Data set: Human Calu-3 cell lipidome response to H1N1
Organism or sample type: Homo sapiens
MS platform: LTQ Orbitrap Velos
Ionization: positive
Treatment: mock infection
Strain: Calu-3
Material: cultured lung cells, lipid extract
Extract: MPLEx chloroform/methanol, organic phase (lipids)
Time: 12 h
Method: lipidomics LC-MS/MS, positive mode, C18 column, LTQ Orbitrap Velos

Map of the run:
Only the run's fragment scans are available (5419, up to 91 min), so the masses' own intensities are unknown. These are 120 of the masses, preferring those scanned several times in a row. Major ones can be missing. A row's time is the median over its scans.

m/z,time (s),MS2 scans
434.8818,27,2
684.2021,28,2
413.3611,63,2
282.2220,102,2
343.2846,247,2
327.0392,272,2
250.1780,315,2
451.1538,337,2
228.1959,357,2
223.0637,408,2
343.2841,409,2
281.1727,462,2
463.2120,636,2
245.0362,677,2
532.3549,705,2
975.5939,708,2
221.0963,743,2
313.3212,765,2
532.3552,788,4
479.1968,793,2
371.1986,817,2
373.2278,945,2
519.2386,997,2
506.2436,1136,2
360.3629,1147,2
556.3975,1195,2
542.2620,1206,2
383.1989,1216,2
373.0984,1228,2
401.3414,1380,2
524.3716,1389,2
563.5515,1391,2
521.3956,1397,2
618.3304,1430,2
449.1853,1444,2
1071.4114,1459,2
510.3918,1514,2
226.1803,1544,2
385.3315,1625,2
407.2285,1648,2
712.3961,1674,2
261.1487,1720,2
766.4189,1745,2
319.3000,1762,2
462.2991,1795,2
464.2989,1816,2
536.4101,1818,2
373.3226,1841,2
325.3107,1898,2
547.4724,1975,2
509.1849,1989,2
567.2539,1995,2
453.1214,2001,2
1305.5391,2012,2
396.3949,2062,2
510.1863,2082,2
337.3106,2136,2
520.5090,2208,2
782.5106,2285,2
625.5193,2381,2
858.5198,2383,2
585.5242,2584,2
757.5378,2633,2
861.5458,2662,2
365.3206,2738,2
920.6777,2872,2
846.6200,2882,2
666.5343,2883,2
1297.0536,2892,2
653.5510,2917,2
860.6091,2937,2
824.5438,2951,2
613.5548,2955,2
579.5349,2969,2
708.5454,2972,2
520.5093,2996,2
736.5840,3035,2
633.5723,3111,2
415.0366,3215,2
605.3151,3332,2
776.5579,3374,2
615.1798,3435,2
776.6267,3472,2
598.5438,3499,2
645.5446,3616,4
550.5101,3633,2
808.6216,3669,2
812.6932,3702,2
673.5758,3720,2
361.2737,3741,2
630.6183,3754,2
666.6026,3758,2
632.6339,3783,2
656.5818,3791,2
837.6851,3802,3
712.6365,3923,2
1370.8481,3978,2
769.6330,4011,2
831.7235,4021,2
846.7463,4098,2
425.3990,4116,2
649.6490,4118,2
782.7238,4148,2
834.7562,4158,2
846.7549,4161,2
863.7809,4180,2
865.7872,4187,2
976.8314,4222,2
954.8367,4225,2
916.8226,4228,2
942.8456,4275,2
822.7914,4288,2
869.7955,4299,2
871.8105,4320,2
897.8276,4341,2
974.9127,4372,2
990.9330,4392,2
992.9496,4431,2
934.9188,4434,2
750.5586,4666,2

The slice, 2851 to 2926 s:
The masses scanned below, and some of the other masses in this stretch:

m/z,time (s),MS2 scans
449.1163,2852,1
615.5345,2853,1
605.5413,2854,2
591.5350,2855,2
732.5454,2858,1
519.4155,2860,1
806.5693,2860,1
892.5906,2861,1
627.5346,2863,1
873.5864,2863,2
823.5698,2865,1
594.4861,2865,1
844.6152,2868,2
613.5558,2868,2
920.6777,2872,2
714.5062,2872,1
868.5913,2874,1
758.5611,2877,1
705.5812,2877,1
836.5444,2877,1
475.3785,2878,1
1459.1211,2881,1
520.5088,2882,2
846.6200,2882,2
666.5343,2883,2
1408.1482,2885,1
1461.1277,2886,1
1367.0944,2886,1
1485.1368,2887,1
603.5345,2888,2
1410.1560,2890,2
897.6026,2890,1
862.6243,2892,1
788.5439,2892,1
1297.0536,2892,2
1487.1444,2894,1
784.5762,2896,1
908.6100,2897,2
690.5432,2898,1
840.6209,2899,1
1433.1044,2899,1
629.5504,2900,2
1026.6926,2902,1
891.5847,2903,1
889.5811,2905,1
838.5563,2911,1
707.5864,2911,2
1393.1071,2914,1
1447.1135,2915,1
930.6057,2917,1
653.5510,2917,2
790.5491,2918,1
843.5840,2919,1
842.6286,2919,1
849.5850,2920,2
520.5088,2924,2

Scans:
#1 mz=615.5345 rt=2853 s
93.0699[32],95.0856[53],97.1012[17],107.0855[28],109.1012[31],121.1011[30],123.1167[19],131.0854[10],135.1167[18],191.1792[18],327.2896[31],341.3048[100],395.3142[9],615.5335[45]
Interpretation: Best ion formula, uncertain: C40H71O4+.
Peak assignments:
  615.5335 precursor
  395.3142 C24H43O4+
  341.3048 C21H41O3+
  327.2896 C20H39O3+
  191.1792 C14H23+
  135.1167 C10H15+
  131.0854 C10H11+
  123.1167 C9H15+
  121.1011 C9H13+
  109.1012 C8H13+
  107.0855 C8H11+
  97.1012 C7H13+
  95.0856 C7H11+
  93.0699 C7H9+

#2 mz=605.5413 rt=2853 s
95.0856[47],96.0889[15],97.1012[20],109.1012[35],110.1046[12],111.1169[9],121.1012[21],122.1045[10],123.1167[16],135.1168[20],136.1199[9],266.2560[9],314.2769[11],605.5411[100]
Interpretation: Low-mass fragments fit 135.1168 C10H15+, 123.1167 C9H15+, 121.1012 C9H13+, 111.1169 C8H15+, 109.1012 C8H13+, 97.1012 C7H13+, 95.0856 C7H11+.

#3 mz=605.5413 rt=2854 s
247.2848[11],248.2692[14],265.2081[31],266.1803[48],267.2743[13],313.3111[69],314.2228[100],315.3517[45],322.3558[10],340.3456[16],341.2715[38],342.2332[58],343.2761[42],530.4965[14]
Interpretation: Best ion formula, uncertain: C39H71O4+. What was isolated is the M+2 isotope of that ion.

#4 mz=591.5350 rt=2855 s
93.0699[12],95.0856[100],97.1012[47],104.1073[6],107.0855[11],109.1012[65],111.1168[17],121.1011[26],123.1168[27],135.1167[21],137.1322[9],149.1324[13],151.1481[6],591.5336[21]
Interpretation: Ion C38H71O4+, likely [M+H-H2O]+ of C38H72O5; structure open.
Peak assignments:
  591.5336 precursor
  151.1481 C11H19+
  149.1324 C11H17+
  137.1322 C10H17+
  135.1167 C10H15+
  123.1168 C9H15+
  121.1011 C9H13+
  111.1168 C8H15+
  109.1012 C8H13+
  107.0855 C8H11+
  97.1012 C7H13+
  95.0856 C7H11+
  93.0699 C7H9+

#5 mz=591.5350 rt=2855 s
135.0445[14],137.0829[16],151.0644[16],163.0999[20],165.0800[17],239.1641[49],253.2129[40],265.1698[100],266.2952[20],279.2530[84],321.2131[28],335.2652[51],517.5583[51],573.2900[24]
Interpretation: Composition C38H71O4+; not identified further. This scan alone may not settle the call.

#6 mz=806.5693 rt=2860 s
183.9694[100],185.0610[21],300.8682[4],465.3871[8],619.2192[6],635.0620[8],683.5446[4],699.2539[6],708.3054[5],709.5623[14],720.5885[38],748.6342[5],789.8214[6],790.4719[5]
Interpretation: Best ion formula, uncertain: C46H81NO8P+. Much of the strong signal is not assigned to this ion.

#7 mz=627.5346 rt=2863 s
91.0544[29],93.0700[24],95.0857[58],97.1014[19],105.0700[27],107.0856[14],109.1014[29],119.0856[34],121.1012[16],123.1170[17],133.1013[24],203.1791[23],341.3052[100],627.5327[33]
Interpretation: Best ion formula, uncertain: C41H71O4+.
Peak assignments:
  627.5327 precursor
  341.3052 C21H41O3+
  203.1791 C15H23+
  133.1013 C10H13+
  123.1170 C9H15+
  121.1012 C9H13+
  119.0856 C9H11+
  109.1014 C8H13+
  107.0856 C8H11+
  105.0700 C8H9+
  97.1014 C7H13+
  95.0857 C7H11+
  93.0700 C7H9+
  91.0544 C7H7+

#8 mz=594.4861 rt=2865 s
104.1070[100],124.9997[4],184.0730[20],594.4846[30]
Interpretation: Composition C32H69NO6P+; not identified further. Likely class: Glycerophospholipids.
Peak assignments:
  594.4846 precursor
  184.0730 C5H15NO4P+
  124.9997 C2H6O4P+
  104.1070 C5H14NO+

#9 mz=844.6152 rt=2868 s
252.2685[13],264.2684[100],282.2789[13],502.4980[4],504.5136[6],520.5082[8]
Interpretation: Ion C46H86NO12+, likely [M+H-H2O]+ of C46H87NO13; structure open. Likely class: Sphingolipids.
Peak assignments:
  520.5082 C34H66NO2+
  504.5136 C34H66NO+
  502.4980 C34H64NO+
  282.2789 C18H36NO+
  264.2684 C18H34N+
  252.2685 C17H34N+

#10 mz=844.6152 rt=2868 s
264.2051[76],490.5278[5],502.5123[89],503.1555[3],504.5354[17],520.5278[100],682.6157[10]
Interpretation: Composition C46H86NO12+; not identified further. This scan alone may not settle the call.

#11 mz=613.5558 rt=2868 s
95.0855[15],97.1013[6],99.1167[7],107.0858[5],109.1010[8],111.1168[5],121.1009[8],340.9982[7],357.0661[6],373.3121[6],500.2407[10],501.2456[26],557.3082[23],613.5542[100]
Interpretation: Low-mass fragments fit 121.1009 C9H13+, 111.1168 C8H15+, 109.1010 C8H13+, 107.0858 C8H11+, 99.1167 C7H15+, 97.1013 C7H13+, 95.0855 C7H11+.

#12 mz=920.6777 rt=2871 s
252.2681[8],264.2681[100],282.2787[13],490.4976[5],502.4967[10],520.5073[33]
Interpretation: Ion C48H94N3O13+, likely [M+NH4]+ of C48H90N2O13; structure open.
Chance of each structure for C48H90N2O13 [M+NH4]+:
  9% CCCCCCCCCCCCCC=CC(O)C(COC1OC(CO)C(OC2OC(CO)C(O)C(O)C2NC(C)=O)C(O)C1O)NC(=O)CCCCCCCCCCCCCCC (in silico)
  3% CCCCCCCCCCCCCC=CC(O)C(COC1OC(CO)C(OC2OC(CO)C(O)C(O)C2O)C(O)C1NC(C)=O)NC(=O)CCCCCCCCCCCCCCC
  88% none of these
Peak assignments:
  520.5073 C34H66NO2+
  490.4976 C33H64NO+
  282.2787 C18H36NO+
  264.2681 C18H34N+
  252.2681 C17H34N+

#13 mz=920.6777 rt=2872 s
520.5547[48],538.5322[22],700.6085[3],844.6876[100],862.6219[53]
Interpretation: Ion C48H94N3O13+, likely [M+NH4]+ of C48H90N2O13; structure open. This scan alone may not settle the call.
Peak assignments:
  862.6219 C46H88NO13+
  538.5322 C33H68N3O2+
  520.5547 C34H70N3+

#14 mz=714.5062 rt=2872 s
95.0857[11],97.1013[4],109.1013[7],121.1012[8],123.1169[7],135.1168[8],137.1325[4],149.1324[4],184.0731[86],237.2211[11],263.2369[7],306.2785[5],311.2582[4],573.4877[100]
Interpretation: Composition C39H73NO8P+; not identified further.
Peak assignments:
  573.4877 C37H65O4+
  306.2785 C20H36NO+
  263.2369 C18H31O+
  237.2211 C16H29O+
  184.0731 C5H15NO4P+
  149.1324 C11H17+
  137.1325 C10H17+
  135.1168 C10H15+
  123.1169 C9H15+
  121.1012 C9H13+
  109.1013 C8H13+
  95.0857 C7H11+

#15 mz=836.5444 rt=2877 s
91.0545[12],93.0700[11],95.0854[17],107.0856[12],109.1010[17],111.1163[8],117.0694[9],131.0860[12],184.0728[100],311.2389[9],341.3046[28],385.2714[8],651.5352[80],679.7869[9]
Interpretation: [M+H]+ of PS 40:6, C46H78NO10P (rule-based lipid annotation).
Peak assignments:
  385.2714 C18H42O6P+
  341.3046 C21H41O3+
  131.0860 C10H11+
  117.0694 C9H9+
  111.1163 C8H15+
  109.1010 C8H13+
  107.0856 C8H11+
  95.0854 C7H11+
  93.0700 C7H9+
  91.0545 C7H7+

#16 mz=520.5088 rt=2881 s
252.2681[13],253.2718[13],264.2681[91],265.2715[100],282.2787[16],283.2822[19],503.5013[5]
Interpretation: Fragments are those of a ceramide. Mass fits Cer 18:1;O2/16:0, C34H67NO3, as [M+H-H2O]+. Double-bond positions are not determined.
Peak assignments:
  282.2787 C18H36NO+
  264.2681 C18H34N+
  252.2681 C17H34N+

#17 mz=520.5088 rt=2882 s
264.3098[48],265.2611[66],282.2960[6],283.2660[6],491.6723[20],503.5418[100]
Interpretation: Composition C34H66NO2+; not identified further. This scan alone may not settle the call. Much of the strong signal is not assigned to this ion.

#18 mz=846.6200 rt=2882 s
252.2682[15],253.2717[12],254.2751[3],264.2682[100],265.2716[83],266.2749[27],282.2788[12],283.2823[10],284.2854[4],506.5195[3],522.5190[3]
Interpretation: Best ion formula, uncertain: C46H86NO12+. What was isolated is the M+2 isotope of that ion.

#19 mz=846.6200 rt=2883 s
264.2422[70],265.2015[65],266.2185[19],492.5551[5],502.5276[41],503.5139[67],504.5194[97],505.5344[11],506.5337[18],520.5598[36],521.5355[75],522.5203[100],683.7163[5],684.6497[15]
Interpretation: Best ion formula, uncertain: C46H86NO12+. What was isolated is the M+2 isotope of that ion.

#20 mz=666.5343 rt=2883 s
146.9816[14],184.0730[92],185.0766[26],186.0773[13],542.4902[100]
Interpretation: Best ion formula, uncertain: C36H75NO7P+. What was isolated is the M+2 isotope of that ion.

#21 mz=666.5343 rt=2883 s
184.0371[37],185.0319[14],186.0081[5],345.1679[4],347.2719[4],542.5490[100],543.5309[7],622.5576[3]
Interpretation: A weak lead: PC O-28:0, C36H74NO7P, [M+H]+. What was isolated is the M+2 isotope of that ion.

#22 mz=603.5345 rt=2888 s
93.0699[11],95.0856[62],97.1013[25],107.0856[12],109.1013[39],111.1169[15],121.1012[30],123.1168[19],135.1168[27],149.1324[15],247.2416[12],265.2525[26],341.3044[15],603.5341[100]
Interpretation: Composition C39H71O4+; not identified further. Likely class: Glycerolipids.
Peak assignments:
  603.5341 precursor
  341.3044 C21H41O3+
  265.2525 C18H33O+
  247.2416 C18H31+
  149.1324 C11H17+
  135.1168 C10H15+
  123.1168 C9H15+
  121.1012 C9H13+
  111.1169 C8H15+
  109.1013 C8H13+
  107.0856 C8H11+
  97.1013 C7H13+
  95.0856 C7H11+
  93.0699 C7H9+

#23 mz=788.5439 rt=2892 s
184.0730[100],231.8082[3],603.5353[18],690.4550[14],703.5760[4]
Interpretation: Best ion formula, uncertain: C42H79NO10P+.
Peak assignments:
  603.5353 C39H71O4+
  184.0730 C5H15NO4P+

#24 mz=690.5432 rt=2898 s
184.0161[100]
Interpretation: Best ion formula, uncertain: C38H77NO7P+. This scan alone may not settle the call.
Peak assignments:
  184.0161 C7H7NO3P+

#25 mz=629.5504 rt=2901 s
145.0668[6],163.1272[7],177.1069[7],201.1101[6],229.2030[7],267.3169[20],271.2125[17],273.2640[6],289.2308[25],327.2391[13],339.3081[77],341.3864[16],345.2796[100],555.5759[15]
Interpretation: Best ion formula, uncertain: C41H73O4+.

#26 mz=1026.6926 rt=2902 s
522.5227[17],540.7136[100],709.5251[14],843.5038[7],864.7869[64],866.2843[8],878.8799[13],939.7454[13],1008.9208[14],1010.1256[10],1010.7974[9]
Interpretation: Best ion formula, uncertain: C52H100NO18+. This scan alone may not settle the call. Much of the strong signal is not assigned to this ion.

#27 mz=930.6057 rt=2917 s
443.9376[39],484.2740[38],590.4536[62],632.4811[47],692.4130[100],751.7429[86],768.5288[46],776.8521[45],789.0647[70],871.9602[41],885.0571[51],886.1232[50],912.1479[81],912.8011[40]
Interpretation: Best ion formula, uncertain: C49H89NO13P+.

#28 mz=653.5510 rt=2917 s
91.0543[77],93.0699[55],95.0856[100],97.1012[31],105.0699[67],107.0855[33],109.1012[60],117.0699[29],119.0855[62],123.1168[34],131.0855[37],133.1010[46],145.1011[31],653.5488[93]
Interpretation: Composition C43H73O4+; not identified further. Likely class: Glycerolipids.
Peak assignments:
  653.5488 precursor
  145.1011 C11H13+
  133.1010 C10H13+
  131.0855 C10H11+
  123.1168 C9H15+
  119.0855 C9H11+
  117.0699 C9H9+
  109.1012 C8H13+
  107.0855 C8H11+
  105.0699 C8H9+
  97.1012 C7H13+
  95.0856 C7H11+
  93.0699 C7H9+
  91.0543 C7H7+

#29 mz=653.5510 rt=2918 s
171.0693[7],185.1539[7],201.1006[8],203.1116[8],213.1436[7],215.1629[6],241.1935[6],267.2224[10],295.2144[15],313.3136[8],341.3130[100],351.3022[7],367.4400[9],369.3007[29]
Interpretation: Composition C43H73O4+; not identified further. This scan alone may not settle the call. Much of the strong signal is not assigned to this ion.

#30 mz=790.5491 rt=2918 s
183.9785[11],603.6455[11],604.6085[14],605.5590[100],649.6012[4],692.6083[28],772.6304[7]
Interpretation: Best ion formula, uncertain: C42H79NO10P+. What was isolated is the M+2 isotope of that ion.

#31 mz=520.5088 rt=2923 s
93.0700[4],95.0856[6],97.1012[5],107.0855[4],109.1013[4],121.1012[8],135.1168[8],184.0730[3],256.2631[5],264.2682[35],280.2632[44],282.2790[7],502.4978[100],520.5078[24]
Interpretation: Fragments are those of a ceramide. Mass fits Cer 18:1;O2/16:0, C34H67NO3, as [M+H-H2O]+. Double-bond positions are not determined.
Peak assignments:
  520.5078 precursor
  502.4978 C34H64NO+
  282.2790 C18H36NO+
  280.2632 C18H34NO+
  264.2682 C18H34N+
  256.2631 C16H34NO+
  135.1168 C10H15+
  121.1012 C9H13+
  109.1013 C8H13+
  97.1012 C7H13+
  95.0856 C7H11+

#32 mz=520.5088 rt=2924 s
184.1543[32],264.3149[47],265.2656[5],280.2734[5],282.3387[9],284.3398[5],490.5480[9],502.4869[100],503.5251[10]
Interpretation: Composition C34H66NO2+; not identified further. This scan alone may not settle the call. Much of the strong signal is not assigned to this ion.

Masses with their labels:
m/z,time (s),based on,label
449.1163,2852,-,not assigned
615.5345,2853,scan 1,tentatively C40H71O4+
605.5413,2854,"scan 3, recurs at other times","perhaps an isotope peak of C39H71O4+ (perhaps background, or a peak's tail)"
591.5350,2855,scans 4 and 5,probably C38H72O5 [M+H-H2O]+
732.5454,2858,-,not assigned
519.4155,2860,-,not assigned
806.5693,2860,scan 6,tentatively C46H81NO8P+ (the spectrum may be mixed)
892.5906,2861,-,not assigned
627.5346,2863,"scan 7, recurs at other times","tentatively C41H71O4+ (perhaps background, or a peak's tail)"
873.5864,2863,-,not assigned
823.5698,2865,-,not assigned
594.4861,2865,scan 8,C32H69NO6P+
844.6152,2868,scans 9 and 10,probably C46H87NO13 [M+H-H2O]+
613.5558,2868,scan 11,not assigned
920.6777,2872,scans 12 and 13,probably C48H90N2O13 [M+NH4]+
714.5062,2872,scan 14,C39H73NO8P+
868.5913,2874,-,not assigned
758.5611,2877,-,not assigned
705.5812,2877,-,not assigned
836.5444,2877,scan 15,"PS 40:6, C46H78NO10P [M+H]+"
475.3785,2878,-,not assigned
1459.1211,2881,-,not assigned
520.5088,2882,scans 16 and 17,"Cer 18:1;O2/16:0, C34H67NO3 [M+H-H2O]+"
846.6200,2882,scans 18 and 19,perhaps an isotope peak of C46H86NO12+
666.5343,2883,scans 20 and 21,perhaps an isotope peak of C36H75NO7P+
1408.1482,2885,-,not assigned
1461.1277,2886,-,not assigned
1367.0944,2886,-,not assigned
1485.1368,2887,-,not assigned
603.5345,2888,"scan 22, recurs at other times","C39H71O4+ (perhaps background, or a peak's tail)"
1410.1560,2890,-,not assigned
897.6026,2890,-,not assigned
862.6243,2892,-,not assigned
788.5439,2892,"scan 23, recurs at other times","tentatively C42H79NO10P+ (perhaps background, or a peak's tail)"
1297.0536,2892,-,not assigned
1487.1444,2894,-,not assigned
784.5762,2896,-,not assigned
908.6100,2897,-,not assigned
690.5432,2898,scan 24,tentatively C38H77NO7P+
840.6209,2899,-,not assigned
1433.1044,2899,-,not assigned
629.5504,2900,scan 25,tentatively C41H73O4+
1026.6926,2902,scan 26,tentatively C52H100NO18+ (the spectrum may be mixed)
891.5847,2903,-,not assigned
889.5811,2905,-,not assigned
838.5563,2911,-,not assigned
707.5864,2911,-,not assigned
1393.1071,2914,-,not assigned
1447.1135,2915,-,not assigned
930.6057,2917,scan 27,tentatively C49H89NO13P+
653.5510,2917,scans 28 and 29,C43H73O4+
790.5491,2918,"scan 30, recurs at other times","perhaps an isotope peak of C42H79NO10P+ (perhaps background, or a peak's tail)"
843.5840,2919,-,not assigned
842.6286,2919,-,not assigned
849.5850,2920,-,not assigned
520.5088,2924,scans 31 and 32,"Cer 18:1;O2/16:0, C34H67NO3 [M+H-H2O]+"